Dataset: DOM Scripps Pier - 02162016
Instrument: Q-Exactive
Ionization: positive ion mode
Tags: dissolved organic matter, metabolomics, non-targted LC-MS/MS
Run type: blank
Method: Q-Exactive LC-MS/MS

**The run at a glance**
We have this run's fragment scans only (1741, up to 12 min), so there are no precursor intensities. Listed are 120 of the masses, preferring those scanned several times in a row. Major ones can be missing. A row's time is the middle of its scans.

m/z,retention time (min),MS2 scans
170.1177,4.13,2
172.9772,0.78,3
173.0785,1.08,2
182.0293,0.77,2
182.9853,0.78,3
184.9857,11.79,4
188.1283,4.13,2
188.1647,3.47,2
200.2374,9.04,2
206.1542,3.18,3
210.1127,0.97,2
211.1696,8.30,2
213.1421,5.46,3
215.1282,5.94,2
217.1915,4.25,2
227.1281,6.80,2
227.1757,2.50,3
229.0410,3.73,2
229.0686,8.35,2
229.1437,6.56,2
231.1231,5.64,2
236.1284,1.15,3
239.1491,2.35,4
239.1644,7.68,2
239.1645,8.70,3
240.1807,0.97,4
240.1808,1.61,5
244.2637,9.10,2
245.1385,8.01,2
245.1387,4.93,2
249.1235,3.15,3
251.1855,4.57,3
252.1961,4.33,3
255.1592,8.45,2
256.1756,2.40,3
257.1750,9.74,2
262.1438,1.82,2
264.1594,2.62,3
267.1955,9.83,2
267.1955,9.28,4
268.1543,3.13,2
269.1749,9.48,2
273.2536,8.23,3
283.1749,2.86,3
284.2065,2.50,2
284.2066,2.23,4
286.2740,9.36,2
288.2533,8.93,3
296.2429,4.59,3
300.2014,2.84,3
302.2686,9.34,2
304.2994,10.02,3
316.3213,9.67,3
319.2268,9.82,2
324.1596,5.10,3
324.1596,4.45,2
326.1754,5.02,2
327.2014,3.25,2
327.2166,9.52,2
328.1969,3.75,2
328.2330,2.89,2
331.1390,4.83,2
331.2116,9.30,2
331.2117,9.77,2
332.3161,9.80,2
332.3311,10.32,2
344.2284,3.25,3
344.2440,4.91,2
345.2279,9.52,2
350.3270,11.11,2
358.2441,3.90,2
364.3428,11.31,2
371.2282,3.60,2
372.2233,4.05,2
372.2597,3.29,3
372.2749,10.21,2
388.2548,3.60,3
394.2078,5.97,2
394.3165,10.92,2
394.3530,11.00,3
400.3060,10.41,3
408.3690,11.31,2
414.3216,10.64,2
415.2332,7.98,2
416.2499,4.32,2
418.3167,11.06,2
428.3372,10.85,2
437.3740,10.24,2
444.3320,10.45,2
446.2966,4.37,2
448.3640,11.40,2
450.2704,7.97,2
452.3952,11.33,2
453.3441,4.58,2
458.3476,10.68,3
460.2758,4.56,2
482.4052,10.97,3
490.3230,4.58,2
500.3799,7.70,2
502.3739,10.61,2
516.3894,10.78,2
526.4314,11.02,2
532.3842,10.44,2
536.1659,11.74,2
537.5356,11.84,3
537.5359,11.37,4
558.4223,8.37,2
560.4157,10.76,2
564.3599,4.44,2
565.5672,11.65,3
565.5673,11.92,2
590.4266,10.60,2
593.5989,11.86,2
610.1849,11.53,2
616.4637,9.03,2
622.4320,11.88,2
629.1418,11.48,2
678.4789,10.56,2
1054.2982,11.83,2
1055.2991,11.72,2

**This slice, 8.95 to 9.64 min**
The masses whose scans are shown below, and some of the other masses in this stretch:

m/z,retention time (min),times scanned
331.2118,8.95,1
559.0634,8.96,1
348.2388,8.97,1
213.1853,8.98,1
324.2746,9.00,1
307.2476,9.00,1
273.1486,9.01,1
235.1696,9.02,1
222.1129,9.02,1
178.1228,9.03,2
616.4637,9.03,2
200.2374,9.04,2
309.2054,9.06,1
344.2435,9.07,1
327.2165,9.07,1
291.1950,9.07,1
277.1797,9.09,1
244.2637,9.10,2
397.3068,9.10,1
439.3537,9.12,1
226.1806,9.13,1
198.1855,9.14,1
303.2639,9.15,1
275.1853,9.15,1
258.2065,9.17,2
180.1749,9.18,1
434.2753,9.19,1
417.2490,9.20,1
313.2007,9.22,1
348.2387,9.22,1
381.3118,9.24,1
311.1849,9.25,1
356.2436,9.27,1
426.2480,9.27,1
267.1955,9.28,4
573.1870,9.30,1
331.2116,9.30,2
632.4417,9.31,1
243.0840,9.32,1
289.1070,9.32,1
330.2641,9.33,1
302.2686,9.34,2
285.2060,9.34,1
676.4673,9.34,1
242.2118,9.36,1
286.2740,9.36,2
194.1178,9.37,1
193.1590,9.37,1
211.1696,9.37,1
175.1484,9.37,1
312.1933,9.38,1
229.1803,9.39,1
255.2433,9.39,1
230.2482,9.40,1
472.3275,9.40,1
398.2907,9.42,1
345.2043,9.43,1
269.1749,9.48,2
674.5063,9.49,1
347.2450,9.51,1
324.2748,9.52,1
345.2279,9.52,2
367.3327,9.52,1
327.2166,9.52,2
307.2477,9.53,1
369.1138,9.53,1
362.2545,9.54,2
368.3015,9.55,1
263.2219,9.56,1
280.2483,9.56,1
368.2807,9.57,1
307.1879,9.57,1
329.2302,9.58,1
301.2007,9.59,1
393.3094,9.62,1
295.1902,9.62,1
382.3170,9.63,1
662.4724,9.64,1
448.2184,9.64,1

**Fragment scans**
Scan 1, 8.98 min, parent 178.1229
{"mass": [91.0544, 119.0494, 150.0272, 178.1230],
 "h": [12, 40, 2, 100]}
Ion formula C11H16NO+; adduct and structure open.
Assigned peaks: m/z 178.1230 precursor; m/z 119.0494 C8H7O+; m/z 91.0544 C7H7+
Structure candidates for C11H16NO [M]+, most likely first: trimethyl(phenacyl)azanium, C[N+](C)(C)CC(=O)c1ccccc1 16%; something else 84%

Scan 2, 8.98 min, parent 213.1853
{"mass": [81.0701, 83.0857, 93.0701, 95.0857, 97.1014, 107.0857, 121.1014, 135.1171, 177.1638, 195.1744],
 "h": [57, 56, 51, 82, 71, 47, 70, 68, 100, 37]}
[M+H]+ of C13H24O2; a weak lead is delta-Tridecalactone, CCCCCCCCC1CCCC(=O)O1 or something close to it.
Assigned peaks: m/z 195.1744 C13H23O+; m/z 177.1638 C13H21+; m/z 135.1171 C10H15+; m/z 107.0857 C8H11+; m/z 97.1014 C7H13+; m/z 95.0857 C7H11+; m/z 93.0701 C7H9+; m/z 83.0857 C6H11+; m/z 81.0701 C6H9+

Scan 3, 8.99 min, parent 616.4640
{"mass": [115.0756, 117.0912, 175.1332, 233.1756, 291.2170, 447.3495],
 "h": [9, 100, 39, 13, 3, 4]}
PPG (10), CC(O)COC(C)COC(C)COC(C)COC(C)COC(C)COC(C)COC(C)COC(C)COC(C)CO or a close isomer (C30H62O11, [M+NH4]+). Likely class: Organooxygen compounds.
Assigned peaks: m/z 233.1756 C12H25O4+; m/z 175.1332 C9H19O3+; m/z 117.0912 C6H13O2+; m/z 115.0756 C6H11O2+
Structure candidates for C30H62O11 [M+NH4]+, most likely first: PPG (10), CC(O)COC(C)COC(C)COC(C)COC(C)COC(C)COC(C)COC(C)COC(C)COC(C)CO 48%; CC(O)COC(C)COC(C)COC(C)COC(C)COCC(C)OCC(C)OCC(C)OCC(C)OCC(C)O 10%; something else 42%

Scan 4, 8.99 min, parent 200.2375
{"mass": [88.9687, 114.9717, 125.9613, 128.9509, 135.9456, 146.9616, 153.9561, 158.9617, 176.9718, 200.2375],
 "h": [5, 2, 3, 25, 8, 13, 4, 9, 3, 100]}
Best ion formula, uncertain: C13H30N+. The call may need more than this one scan.

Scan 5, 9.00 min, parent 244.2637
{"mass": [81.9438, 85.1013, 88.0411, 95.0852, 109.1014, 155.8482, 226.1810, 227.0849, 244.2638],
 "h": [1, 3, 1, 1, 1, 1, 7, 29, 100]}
Best ion formula, uncertain: C15H34NO+. This scan alone may not settle the call.

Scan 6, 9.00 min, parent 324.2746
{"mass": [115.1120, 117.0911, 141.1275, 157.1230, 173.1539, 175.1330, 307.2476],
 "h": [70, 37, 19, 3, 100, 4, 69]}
Ion C16H38NO5+, likely [M+NH4]+ of C16H34O5; structure open. Likely class: Organooxygen compounds.
Assigned peaks: m/z 307.2476 C16H35O5+; m/z 175.1330 C9H19O3+; m/z 173.1539 C10H21O2+; m/z 141.1275 C9H17O+; m/z 117.0911 C6H13O2+; m/z 115.1120 C7H15O+
Structure candidates for C16H34O5 [M+NH4]+, most likely first: CCCCOCC(C)OCC(C)OCC(C)OCC(C)O 45%; 3-[3-[3-(3-butoxypropoxy)propoxy]propoxy]propan-1-ol, CCCCOCCCOCCCOCCCOCCCO 16%; 2-[2-[2-(2-butoxypropoxy)propoxy]propoxy]propan-1-ol, CCCCOC(C)COC(C)COC(C)COC(C)CO 4%; something else 35%

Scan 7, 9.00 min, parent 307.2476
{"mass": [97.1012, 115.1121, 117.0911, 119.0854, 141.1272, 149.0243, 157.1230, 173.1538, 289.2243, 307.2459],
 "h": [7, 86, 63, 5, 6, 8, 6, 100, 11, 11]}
Comes out with scan 6, and the two masses fit one molecule, C16H34O5, as [M+NH4]+ there and [M+H]+ here. So this ion is probably C16H35O5+.
Assigned peaks: m/z 307.2459 precursor; m/z 173.1538 C10H21O2+; m/z 157.1230 C9H17O2+; m/z 141.1272 C9H17O+; m/z 119.0854 C9H11+; m/z 117.0911 C6H13O2+; m/z 115.1121 C7H15O+; m/z 97.1012 C7H13+

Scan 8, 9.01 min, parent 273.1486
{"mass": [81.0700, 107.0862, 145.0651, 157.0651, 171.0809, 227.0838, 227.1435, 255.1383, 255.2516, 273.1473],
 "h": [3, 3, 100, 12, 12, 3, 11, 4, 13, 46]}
Ion formula C17H21O3+; adduct and structure open. Likely class: Prenol lipids.
Assigned peaks: m/z 273.1473 precursor; m/z 227.1435 C16H19O+; m/z 171.0809 C12H11O+; m/z 157.0651 C11H9O+; m/z 145.0651 C10H9O+

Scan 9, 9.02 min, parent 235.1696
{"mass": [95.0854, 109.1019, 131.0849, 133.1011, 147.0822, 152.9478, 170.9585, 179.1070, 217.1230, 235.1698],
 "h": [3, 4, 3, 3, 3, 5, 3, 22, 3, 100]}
Ion formula C15H23O2+; adduct and structure open.
Assigned peaks: m/z 235.1698 precursor; m/z 179.1070 C11H15O2+; m/z 133.1011 C10H13+; m/z 131.0849 C10H11+; m/z 109.1019 C8H13+; m/z 95.0854 C7H11+

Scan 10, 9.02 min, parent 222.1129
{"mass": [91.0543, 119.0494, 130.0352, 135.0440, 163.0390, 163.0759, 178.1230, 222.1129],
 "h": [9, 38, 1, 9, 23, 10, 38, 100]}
Ion formula C12H16NO3+; adduct and structure open.
Assigned peaks: m/z 222.1129 precursor; m/z 178.1230 C11H16NO+; m/z 163.0759 C10H11O2+; m/z 163.0390 C9H7O3+; m/z 135.0440 C8H7O2+; m/z 119.0494 C8H7O+; m/z 91.0543 C7H7+

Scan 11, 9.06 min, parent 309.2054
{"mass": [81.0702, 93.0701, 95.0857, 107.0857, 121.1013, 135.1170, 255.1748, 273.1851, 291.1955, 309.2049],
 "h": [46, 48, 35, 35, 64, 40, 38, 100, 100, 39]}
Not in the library, but it fragments like 4-acetyloxy-8-(3-oxo-2-pent-2-enylcyclopenten-1-yl)octanoic acid (CCC=CCC1=C(CCCCC(CCC(=O)O)OC(C)=O)CCC1=O) offset by -42.0106 = -C2H2O. Likely C18H28O4, observed as [M+H]+. Reads as an acetyl group removed. The scaffold is a hypothesis.
Assigned peaks: m/z 309.2049 precursor; m/z 291.1955 C18H27O3+; m/z 273.1851 C18H25O2+; m/z 255.1748 C18H23O+; m/z 135.1170 C10H15+; m/z 121.1013 C9H13+; m/z 107.0857 C8H11+; m/z 95.0857 C7H11+; m/z 93.0701 C7H9+; m/z 81.0702 C6H9+

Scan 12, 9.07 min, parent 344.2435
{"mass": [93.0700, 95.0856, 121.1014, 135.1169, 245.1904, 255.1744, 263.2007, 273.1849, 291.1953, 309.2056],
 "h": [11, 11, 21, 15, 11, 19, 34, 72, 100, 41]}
Ion C18H34NO5+, likely [M+NH4]+ of C18H30O5; structure open.
Assigned peaks: m/z 309.2056 C18H29O4+; m/z 291.1953 C18H27O3+; m/z 273.1849 C18H25O2+; m/z 263.2007 C17H27O2+; m/z 255.1744 C18H23O+; m/z 245.1904 C17H25O+; m/z 135.1169 C10H15+; m/z 121.1014 C9H13+; m/z 95.0856 C7H11+; m/z 93.0700 C7H9+

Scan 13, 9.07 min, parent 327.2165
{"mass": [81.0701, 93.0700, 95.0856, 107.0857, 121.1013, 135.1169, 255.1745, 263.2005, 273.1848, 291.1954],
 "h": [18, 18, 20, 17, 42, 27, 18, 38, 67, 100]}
Comes out with scan 12, and together they fit one molecule, C18H30O5, as [M+NH4]+ there and [M+H]+ here. So this ion is probably C18H31O5+.
Assigned peaks: m/z 291.1954 C18H27O3+; m/z 273.1848 C18H25O2+; m/z 255.1745 C18H23O+; m/z 135.1169 C10H15+; m/z 121.1013 C9H13+; m/z 107.0857 C8H11+; m/z 95.0856 C7H11+; m/z 93.0700 C7H9+; m/z 81.0701 C6H9+

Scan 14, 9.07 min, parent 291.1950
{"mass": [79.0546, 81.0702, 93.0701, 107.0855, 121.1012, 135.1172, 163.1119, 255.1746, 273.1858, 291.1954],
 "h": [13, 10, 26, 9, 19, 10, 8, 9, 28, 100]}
Appears at about the same time as scan 11, and the two masses fit one molecule, C18H28O4, as [M+H]+ there and [M+H-H2O]+ here. So this ion is probably C18H27O3+.
Assigned peaks: m/z 291.1954 precursor; m/z 273.1858 C18H25O2+; m/z 255.1746 C18H23O+; m/z 163.1119 C11H15O+; m/z 135.1172 C10H15+; m/z 121.1012 C9H13+; m/z 107.0855 C8H11+; m/z 93.0701 C7H9+; m/z 81.0702 C6H9+; m/z 79.0546 C6H7+

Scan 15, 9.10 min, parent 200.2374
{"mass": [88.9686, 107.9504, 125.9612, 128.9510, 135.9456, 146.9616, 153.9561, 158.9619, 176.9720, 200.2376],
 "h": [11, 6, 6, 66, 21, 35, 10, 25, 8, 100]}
Ion formula C13H30N+; adduct and structure open. This scan alone may not settle the call. Some main peaks are unassigned, so the spectrum may be mixed.

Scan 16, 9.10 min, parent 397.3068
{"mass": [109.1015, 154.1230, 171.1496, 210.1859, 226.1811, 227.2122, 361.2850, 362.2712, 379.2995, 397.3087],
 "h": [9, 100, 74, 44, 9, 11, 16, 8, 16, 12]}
Ion C22H41N2O4+, likely [M+H]+ of C22H40N2O4; structure open.
Assigned peaks: m/z 397.3087 precursor; m/z 362.2712 C22H36NO3+; m/z 361.2850 C22H37N2O2+; m/z 227.2122 C13H27N2O+; m/z 226.1811 C13H24NO2+; m/z 210.1859 C13H24NO+; m/z 171.1496 C9H19N2O+; m/z 154.1230 C9H16NO+; m/z 109.1015 C8H13+
Structure candidates for C22H40N2O4 [M+H]+, most likely first: NC(=O)CC1(CNC(=O)CCCCCCCCCCCC(=O)O)CCCCC1 (in silico) 11%; something else 89%

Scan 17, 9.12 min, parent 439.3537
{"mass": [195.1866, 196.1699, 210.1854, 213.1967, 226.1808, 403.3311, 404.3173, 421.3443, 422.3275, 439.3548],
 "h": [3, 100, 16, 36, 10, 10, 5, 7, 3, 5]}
Ion formula C25H47N2O4+; adduct and structure open.
Assigned peaks: m/z 439.3548 precursor; m/z 421.3443 C25H45N2O3+; m/z 404.3173 C25H42NO3+; m/z 403.3311 C25H43N2O2+; m/z 226.1808 C13H24NO2+; m/z 213.1967 C12H25N2O+; m/z 210.1854 C13H24NO+; m/z 196.1699 C12H22NO+

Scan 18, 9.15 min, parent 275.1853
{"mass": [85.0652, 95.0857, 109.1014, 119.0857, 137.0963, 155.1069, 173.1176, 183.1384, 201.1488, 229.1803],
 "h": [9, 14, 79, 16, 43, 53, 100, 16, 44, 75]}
Ion C14H27O5+, likely [M+H]+ of C14H26O5; structure open. Likely class: Fatty Acyls.
Assigned peaks: m/z 229.1803 C13H25O3+; m/z 201.1488 C11H21O3+; m/z 183.1384 C11H19O2+; m/z 173.1176 C9H17O3+; m/z 155.1069 C9H15O2+; m/z 137.0963 C9H13O+; m/z 119.0857 C9H11+; m/z 109.1014 C8H13+; m/z 95.0857 C7H11+; m/z 85.0652 C5H9O+
Structure candidates for C14H26O5 [M+H]+, most likely first: diethyl 2-hydroxydecanedioate, CCOC(=O)CCCCCCCC(O)C(=O)OCC 21%; something else 79%

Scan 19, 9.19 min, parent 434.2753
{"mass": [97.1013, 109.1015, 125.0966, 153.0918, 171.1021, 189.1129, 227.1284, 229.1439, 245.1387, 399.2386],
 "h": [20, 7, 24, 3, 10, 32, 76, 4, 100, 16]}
Best ion formula, uncertain: C21H40NO8+.
Assigned peaks: m/z 399.2386 C21H35O7+; m/z 245.1387 C12H21O5+; m/z 227.1284 C12H19O4+; m/z 189.1129 C9H17O4+; m/z 171.1021 C9H15O3+; m/z 125.0966 C8H13O+; m/z 109.1015 C8H13+; m/z 97.1013 C7H13+

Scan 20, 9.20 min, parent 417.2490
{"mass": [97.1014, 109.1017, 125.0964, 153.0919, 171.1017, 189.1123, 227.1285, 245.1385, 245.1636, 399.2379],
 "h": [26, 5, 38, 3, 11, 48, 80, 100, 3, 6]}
Best ion formula, uncertain: C21H37O8+.
Assigned peaks: m/z 399.2379 C21H35O7+; m/z 245.1385 C12H21O5+; m/z 227.1285 C12H19O4+; m/z 189.1123 C9H17O4+; m/z 171.1017 C9H15O3+; m/z 125.0964 C8H13O+; m/z 109.1017 C8H13+; m/z 97.1014 C7H13+

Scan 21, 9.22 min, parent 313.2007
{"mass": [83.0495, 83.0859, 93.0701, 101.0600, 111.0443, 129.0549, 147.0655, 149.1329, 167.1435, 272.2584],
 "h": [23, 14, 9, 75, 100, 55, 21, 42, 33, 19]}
Ion formula C17H29O5+; adduct and structure open.
Assigned peaks: m/z 167.1435 C11H19O+; m/z 149.1329 C11H17+; m/z 147.0655 C6H11O4+; m/z 129.0549 C6H9O3+; m/z 111.0443 C6H7O2+; m/z 101.0600 C5H9O2+; m/z 93.0701 C7H9+; m/z 83.0859 C6H11+; m/z 83.0495 C5H7O+

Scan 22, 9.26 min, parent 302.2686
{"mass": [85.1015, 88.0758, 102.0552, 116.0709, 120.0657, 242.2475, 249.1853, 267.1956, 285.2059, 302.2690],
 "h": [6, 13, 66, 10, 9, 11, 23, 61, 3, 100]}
[M+H]+ of C17H35NO3; a weak lead is CCCCCCCCCCCCCNC(C(=O)O)C(C)O or something close to it.
Assigned peaks: m/z 302.2690 precursor; m/z 242.2475 C15H32NO+; m/z 120.0657 C4H10NO3+; m/z 116.0709 C5H10NO2+; m/z 102.0552 C4H8NO2+; m/z 88.0758 C4H10NO+; m/z 85.1015 C6H13+
Structure candidates for C17H35NO3 [M+H]+, most likely first: CCCCCCCCCCCCCNC(C(=O)O)C(C)O 36%; something else 64%

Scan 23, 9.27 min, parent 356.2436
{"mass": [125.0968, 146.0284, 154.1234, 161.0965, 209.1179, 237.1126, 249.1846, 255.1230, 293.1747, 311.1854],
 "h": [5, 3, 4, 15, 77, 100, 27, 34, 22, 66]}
Ion C19H34NO5+, likely [M+NH4]+ of C19H30O5; structure open.
Assigned peaks: m/z 311.1854 C17H27O5+; m/z 293.1747 C17H25O4+; m/z 255.1230 C13H19O5+; m/z 249.1846 C16H25O2+; m/z 209.1179 C12H17O3+; m/z 161.0965 C11H13O+; m/z 154.1234 C9H16NO+; m/z 125.0968 C8H13O+

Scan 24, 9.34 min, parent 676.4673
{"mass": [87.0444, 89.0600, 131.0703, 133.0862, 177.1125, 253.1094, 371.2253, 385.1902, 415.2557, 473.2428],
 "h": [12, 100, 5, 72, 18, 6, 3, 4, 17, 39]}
By mass alone: 133.0862 C6H13O3+, 89.0600 C4H9O2+, 87.0444 C4H7O2+. Often a marker: 133.0862 (polyethylene glycol unit), 89.0600 (polyethylene glycol unit); isomers are possible.

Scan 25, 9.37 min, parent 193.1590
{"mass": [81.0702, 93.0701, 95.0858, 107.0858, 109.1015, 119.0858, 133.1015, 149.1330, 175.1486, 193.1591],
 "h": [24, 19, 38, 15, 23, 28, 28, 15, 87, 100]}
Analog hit: FA 14:1 | [M+H-H2O]+ | delta -16.0313 | -CH4. Ion formula C13H21O+.
Assigned peaks: m/z 193.1591 precursor; m/z 175.1486 C13H19+; m/z 149.1330 C11H17+; m/z 133.1015 C10H13+; m/z 119.0858 C9H11+; m/z 109.1015 C8H13+; m/z 107.0858 C8H11+; m/z 95.0858 C7H11+; m/z 93.0701 C7H9+; m/z 81.0702 C6H9+

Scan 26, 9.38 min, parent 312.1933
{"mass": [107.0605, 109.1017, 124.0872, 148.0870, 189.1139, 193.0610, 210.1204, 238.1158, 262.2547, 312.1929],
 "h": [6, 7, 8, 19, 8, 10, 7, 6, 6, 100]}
By mass alone: 148.0870 C8H10N3+, 124.0872 C6H10N3+, 109.1017 C8H13+, 107.0605 C6H7N2+.

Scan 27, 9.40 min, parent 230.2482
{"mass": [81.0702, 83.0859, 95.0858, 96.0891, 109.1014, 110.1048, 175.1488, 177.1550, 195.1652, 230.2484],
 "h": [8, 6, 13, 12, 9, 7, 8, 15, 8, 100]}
Ion formula C14H32NO+; adduct and structure open.

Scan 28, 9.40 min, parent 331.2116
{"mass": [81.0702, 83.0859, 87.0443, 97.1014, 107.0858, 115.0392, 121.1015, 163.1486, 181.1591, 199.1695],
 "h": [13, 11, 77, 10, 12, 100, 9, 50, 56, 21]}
Ion C17H31O6+, likely [M+H]+ of C17H30O6; structure open.
Assigned peaks: m/z 199.1695 C12H23O2+; m/z 181.1591 C12H21O+; m/z 163.1486 C12H19+; m/z 121.1015 C9H13+; m/z 115.0392 C5H7O3+; m/z 107.0858 C8H11+; m/z 97.1014 C7H13+; m/z 87.0443 C4H7O2+; m/z 83.0859 C6H11+; m/z 81.0702 C6H9+

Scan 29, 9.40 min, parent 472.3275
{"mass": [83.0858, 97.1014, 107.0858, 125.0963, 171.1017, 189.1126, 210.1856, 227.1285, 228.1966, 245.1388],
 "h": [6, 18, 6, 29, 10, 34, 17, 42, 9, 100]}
Best ion formula, uncertain: C25H46NO7+.
Assigned peaks: m/z 245.1388 C12H21O5+; m/z 228.1966 C13H26NO2+; m/z 227.1285 C12H19O4+; m/z 210.1856 C13H24NO+; m/z 189.1126 C9H17O4+; m/z 171.1017 C9H15O3+; m/z 125.0963 C8H13O+; m/z 107.0858 C8H11+; m/z 97.1014 C7H13+; m/z 83.0858 C6H11+

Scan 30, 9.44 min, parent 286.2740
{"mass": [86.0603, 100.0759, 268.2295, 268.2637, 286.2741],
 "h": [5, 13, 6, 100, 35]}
Ion C17H36NO2+, likely [M+H]+ of C17H35NO2; structure open.
Assigned peaks: m/z 286.2741 precursor; m/z 268.2637 C17H34NO+; m/z 100.0759 C5H10NO+; m/z 86.0603 C4H8NO+

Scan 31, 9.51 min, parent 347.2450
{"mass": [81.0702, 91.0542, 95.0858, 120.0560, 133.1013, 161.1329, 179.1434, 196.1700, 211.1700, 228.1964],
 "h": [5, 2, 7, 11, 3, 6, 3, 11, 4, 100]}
By mass alone: 161.1329 C12H17+, 120.0560 C6H6N3+, 95.0858 C7H11+. Tentative formulas, best first: C19H31N4O2+, score 0.47.

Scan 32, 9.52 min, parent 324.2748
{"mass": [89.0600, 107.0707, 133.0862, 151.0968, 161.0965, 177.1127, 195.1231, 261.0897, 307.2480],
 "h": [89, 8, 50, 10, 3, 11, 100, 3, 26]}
Likely CCCCCCCCOCCOCCOCCOCCO (C16H34O5, [M+NH4]+). Likely class: Organooxygen compounds.
Assigned peaks: m/z 307.2480 C16H35O5+; m/z 195.1231 C8H19O5+ (*OCCOCCOCCOCCO); m/z 177.1127 C8H17O4+ (*CCOCCOCCOCCO); m/z 151.0968 C6H15O4+ (*OCCOCCOCCO); m/z 133.0862 C6H13O3+ (*CCOCCOCCO); m/z 107.0707 C4H11O3+ (*OCCOCCO); m/z 89.0600 C4H9O2+ (*CCOCCO)
Structure candidates for C16H34O5 [M+NH4]+, most likely first: CCCCCCCCOCCOCCOCCOCCO 72%; something else 28%

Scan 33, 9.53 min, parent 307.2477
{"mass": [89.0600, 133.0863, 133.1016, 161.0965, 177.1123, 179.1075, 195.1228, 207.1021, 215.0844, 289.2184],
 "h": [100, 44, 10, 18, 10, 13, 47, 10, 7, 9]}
Comes out with scan 32, and the two masses fit one molecule, C16H34O5, as [M+NH4]+ there and [M+H]+ here. The ion is then C16H35O5+.
Assigned peaks: m/z 195.1228 C8H19O5+; m/z 177.1123 C8H17O4+; m/z 133.1016 C10H13+; m/z 133.0863 C6H13O3+; m/z 89.0600 C4H9O2+
Structure candidates for C16H34O5 [M+H]+, most likely first: CCCCCCCCOCCOCCOCCOCCO 28%; something else 72%

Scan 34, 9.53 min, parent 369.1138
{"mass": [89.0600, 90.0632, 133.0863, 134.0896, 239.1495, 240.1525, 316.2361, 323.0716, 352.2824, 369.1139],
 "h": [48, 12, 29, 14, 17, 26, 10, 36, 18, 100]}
Mass differences fit C2H6O to 323.0716. By mass alone: 133.0863 C6H13O3+, 89.0600 C4H9O2+. Often a marker: 133.0863 (polyethylene glycol unit), 89.0600 (polyethylene glycol unit); isomers are possible.

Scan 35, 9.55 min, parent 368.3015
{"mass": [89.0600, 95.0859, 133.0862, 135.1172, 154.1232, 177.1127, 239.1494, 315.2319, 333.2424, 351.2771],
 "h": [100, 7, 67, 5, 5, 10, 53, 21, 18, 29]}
Ion C18H42NO6+, likely [M+NH4]+ of C18H38O6; structure open. Likely class: Organooxygen compounds.
Assigned peaks: m/z 239.1494 C10H23O6+; m/z 177.1127 C8H17O4+; m/z 154.1232 C9H16NO+; m/z 135.1172 C10H15+; m/z 133.0862 C6H13O3+; m/z 95.0859 C7H11+; m/z 89.0600 C4H9O2+
Structure candidates for C18H38O6 [M+NH4]+, most likely first: 3,6,9,12,15-Pentaoxatricosan-1-ol, CCCCCCCCOCCOCCOCCOCCOCCO 43%; something else 57%

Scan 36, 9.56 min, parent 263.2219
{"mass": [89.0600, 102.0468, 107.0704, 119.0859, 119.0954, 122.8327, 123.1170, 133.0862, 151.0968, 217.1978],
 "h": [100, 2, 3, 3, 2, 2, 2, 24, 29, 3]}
Ion formula C14H31O4+; adduct and structure open. Likely class: Organooxygen compounds.
Assigned peaks: m/z 151.0968 C6H15O4+

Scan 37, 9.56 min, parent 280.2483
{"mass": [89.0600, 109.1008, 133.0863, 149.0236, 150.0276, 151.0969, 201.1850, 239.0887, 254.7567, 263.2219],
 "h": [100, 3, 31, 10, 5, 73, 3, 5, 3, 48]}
[M+NH4]+ of C14H30O4; a weak lead is 2-[2-(2-octoxyethoxy)ethoxy]ethanol, CCCCCCCCOCCOCCOCCO or something close to it.
Assigned peaks: m/z 263.2219 C14H31O4+; m/z 151.0969 C6H15O4+
Structure candidates for C14H30O4 [M+NH4]+, most likely first: 2-[2-(2-octoxyethoxy)ethoxy]ethanol, CCCCCCCCOCCOCCOCCO 43%; something else 57%

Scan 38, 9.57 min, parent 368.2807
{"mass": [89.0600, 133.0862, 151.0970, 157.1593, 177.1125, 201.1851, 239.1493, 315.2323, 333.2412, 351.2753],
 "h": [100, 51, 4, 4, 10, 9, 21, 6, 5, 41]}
Best ion formula, uncertain: C21H38NO4+.
Assigned peaks: m/z 315.2323 C21H31O2+; m/z 201.1851 C12H25O2+; m/z 151.0970 C6H15O4+

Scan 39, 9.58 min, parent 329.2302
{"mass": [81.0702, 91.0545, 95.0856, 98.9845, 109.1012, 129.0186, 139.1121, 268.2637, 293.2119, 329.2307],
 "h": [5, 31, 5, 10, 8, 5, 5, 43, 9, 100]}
Elutes with scan 32, and together they fit one molecule, C16H34O5, as [M+NH4]+ there and [M+Na]+ here. So this ion is probably C16H34NaO5+.

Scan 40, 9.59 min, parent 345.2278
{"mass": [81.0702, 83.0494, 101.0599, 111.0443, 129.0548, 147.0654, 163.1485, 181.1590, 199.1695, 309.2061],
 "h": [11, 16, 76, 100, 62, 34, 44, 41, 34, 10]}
Ion C18H33O6+, likely [M+H]+ of C18H32O6; structure open.
Assigned peaks: m/z 309.2061 C18H29O4+; m/z 199.1695 C12H23O2+; m/z 181.1590 C12H21O+; m/z 163.1485 C12H19+; m/z 147.0654 C6H11O4+; m/z 129.0548 C6H9O3+; m/z 111.0443 C6H7O2+; m/z 101.0599 C5H9O2+; m/z 83.0494 C5H7O+; m/z 81.0702 C6H9+
Structure candidates for C18H32O6 [M+H]+, most likely first: O=C(O)CCCCCCCCCCCOC(=O)CCCCC(=O)O (in silico) 12%; something else 88%

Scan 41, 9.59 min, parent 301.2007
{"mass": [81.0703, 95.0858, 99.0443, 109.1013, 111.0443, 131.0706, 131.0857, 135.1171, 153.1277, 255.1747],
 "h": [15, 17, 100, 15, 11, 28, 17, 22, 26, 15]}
Ion formula C16H29O5+; adduct and structure open.
Assigned peaks: m/z 153.1277 C10H17O+; m/z 135.1171 C10H15+; m/z 131.0857 C10H11+; m/z 131.0706 C6H11O3+; m/z 111.0443 C6H7O2+; m/z 109.1013 C8H13+; m/z 99.0443 C5H7O2+; m/z 95.0858 C7H11+; m/z 81.0703 C6H9+

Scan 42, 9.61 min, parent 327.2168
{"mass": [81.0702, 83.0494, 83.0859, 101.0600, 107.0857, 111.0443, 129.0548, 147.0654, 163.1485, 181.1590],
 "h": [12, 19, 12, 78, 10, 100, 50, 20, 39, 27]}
Comes out with scan 40, and together they fit one molecule, C18H32O6, as [M+H]+ there and [M+H-H2O]+ here. So this ion is probably C18H31O5+.
Assigned peaks: m/z 181.1590 C12H21O+; m/z 163.1485 C12H19+; m/z 147.0654 C6H11O4+; m/z 129.0548 C6H9O3+; m/z 111.0443 C6H7O2+; m/z 107.0857 C8H11+; m/z 101.0600 C5H9O2+; m/z 83.0859 C6H11+; m/z 83.0494 C5H7O+; m/z 81.0702 C6H9+

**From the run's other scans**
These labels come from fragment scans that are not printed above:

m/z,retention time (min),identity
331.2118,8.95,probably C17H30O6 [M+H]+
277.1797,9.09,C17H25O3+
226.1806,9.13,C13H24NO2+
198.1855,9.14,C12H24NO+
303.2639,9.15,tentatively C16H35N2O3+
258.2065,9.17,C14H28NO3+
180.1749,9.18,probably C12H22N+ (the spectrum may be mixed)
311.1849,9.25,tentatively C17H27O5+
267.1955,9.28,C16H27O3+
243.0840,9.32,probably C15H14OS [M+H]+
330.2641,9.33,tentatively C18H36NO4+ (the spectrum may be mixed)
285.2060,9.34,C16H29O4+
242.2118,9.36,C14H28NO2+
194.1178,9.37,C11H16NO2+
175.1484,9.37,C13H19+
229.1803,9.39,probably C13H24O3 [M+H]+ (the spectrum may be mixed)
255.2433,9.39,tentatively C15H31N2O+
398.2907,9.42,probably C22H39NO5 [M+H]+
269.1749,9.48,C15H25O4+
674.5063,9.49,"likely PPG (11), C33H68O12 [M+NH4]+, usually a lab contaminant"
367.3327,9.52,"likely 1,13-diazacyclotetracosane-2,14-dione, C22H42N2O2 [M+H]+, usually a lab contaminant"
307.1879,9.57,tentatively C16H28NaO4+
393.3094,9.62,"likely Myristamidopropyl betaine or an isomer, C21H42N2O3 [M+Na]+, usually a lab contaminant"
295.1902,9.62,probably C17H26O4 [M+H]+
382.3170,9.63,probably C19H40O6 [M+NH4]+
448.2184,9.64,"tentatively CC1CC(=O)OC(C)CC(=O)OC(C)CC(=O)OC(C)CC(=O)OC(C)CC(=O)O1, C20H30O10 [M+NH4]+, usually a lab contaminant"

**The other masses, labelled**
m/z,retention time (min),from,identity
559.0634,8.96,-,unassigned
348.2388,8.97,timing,probably [M+NH4]+ of the molecule that gives 331.2118 (C17H30O6)
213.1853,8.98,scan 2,"tentatively delta-Tridecalactone or an isomer, C13H24O2 [M+H]+"
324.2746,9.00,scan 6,probably C16H34O5 [M+NH4]+
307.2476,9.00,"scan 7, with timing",probably [M+H]+ of the molecule that gives 324.2746 (C16H34O5)
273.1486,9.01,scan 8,C17H21O3+
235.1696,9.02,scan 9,C15H23O2+
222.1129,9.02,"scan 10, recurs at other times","C12H16NO3+ (perhaps background, or a peak's tail)"
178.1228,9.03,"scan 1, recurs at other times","C11H16NO+ (perhaps background, or a peak's tail)"
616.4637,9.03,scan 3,"PPG (10) or an isomer, C30H62O11 [M+NH4]+, usually a lab contaminant"
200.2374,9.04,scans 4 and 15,tentatively C13H30N+
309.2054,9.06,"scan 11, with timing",probably [M+H-H2O]+ of the molecule that gives 344.2435 (C18H30O5)
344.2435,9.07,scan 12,probably C18H30O5 [M+NH4]+
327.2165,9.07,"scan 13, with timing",probably [M+H]+ of the molecule that gives 344.2435 (C18H30O5)
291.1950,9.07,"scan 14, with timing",probably [M+H-2H2O]+ of the molecule that gives 344.2435 (C18H30O5)
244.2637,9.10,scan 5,tentatively C15H34NO+
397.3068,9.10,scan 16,probably C22H40N2O4 [M+H]+
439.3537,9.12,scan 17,C25H47N2O4+
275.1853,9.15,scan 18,probably C14H26O5 [M+H]+
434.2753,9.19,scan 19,tentatively C21H40NO8+
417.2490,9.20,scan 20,tentatively C21H37O8+
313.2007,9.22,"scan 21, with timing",probably [M+H-H2O]+ of the molecule that gives 331.2116 (C17H30O6)
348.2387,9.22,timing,probably [M+NH4]+ of the molecule that gives 331.2116 (C17H30O6)
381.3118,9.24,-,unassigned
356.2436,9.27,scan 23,probably C19H30O5 [M+NH4]+
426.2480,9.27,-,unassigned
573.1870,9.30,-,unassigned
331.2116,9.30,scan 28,probably C17H30O6 [M+H]+
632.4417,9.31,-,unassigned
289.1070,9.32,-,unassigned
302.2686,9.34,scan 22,"tentatively CCCCCCCCCCCCCNC(C(=O)O)C(C)O or an isomer, C17H35NO3 [M+H]+"
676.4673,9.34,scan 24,unassigned
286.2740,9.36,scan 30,probably C17H35NO2 [M+H]+
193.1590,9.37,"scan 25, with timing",probably [M+H-2H2O]+ of the molecule that gives 229.1803 (C13H24O3)
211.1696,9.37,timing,probably [M+H-H2O]+ of the molecule that gives 229.1803 (C13H24O3)
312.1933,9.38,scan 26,unassigned
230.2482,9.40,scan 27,probably C14H32NO+
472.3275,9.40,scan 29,tentatively C25H46NO7+
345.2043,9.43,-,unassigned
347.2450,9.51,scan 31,unassigned
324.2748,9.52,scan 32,"likely CCCCCCCCOCCOCCOCCOCCO, C16H34O5 [M+NH4]+, usually a lab contaminant"
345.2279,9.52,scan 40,probably C18H32O6 [M+H]+
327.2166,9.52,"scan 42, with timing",probably [M+H-H2O]+ of the molecule that gives 345.2279 (C18H32O6)
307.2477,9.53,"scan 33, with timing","probably [M+H]+ of the molecule that gives 324.2748 (likely CCCCCCCCOCCOCCOCCOCCO), usually a lab contaminant"
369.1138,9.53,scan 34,unassigned
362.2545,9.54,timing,probably [M+NH4]+ of the molecule that gives 345.2279 (C18H32O6)
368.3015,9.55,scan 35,probably C18H38O6 [M+NH4]+
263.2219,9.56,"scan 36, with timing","probably [M+H]+ of the molecule that gives 280.2483 (tentatively 2-[2-(2-octoxyethoxy)ethoxy]ethanol or an isomer), usually a lab contaminant"
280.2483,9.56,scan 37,"tentatively 2-[2-(2-octoxyethoxy)ethoxy]ethanol or an isomer, C14H30O4 [M+NH4]+, usually a lab contaminant"
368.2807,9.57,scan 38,tentatively C21H38NO4+
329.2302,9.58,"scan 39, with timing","probably [M+Na]+ of the molecule that gives 324.2748 (likely CCCCCCCCOCCOCCOCCOCCO), usually a lab contaminant"
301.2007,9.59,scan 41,C16H29O5+
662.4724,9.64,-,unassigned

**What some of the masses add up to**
- At 8.95 min, 2 masses probably come from one molecule, C17H30O6: 331.2118 [M+H]+ and 348.2388 [M+NH4]+.
- At 9.00 min, 2 masses probably come from one molecule, C16H34O5: 324.2746 [M+NH4]+ and 307.2476 [M+H]+.
- At 9.07 min, 4 masses probably come from one molecule, C18H30O5: 344.2435 [M+NH4]+, 327.2165 [M+H]+, 309.2054 [M+H-H2O]+ and 291.1950 [M+H-2H2O]+.
- At 9.30 min, 3 masses probably come from one molecule, C17H30O6: 331.2116 [M+H]+, 348.2387 [M+NH4]+ and 313.2007 [M+H-H2O]+.
- At 9.39 min, 3 masses probably come from one molecule, C13H24O3: 229.1803 [M+H]+, 211.1696 [M+H-H2O]+ and 193.1590 [M+H-2H2O]+.
- At 9.52 min, 3 masses probably come from one molecule, likely CCCCCCCCOCCOCCOCCOCCO (C16H34O5), usually a lab contaminant: 324.2748 [M+NH4]+, 307.2477 [M+H]+ and 329.2302 [M+Na]+.
- At 9.52 min, 3 masses probably come from one molecule, C18H32O6: 345.2279 [M+H]+, 362.2545 [M+NH4]+ and 327.2166 [M+H-H2O]+.
- At 9.56 min, 2 masses probably come from one molecule, tentatively 2-[2-(2-octoxyethoxy)ethoxy]ethanol or an isomer (C14H30O4), usually a lab contaminant: 280.2483 [M+NH4]+ and 263.2219 [M+H]+.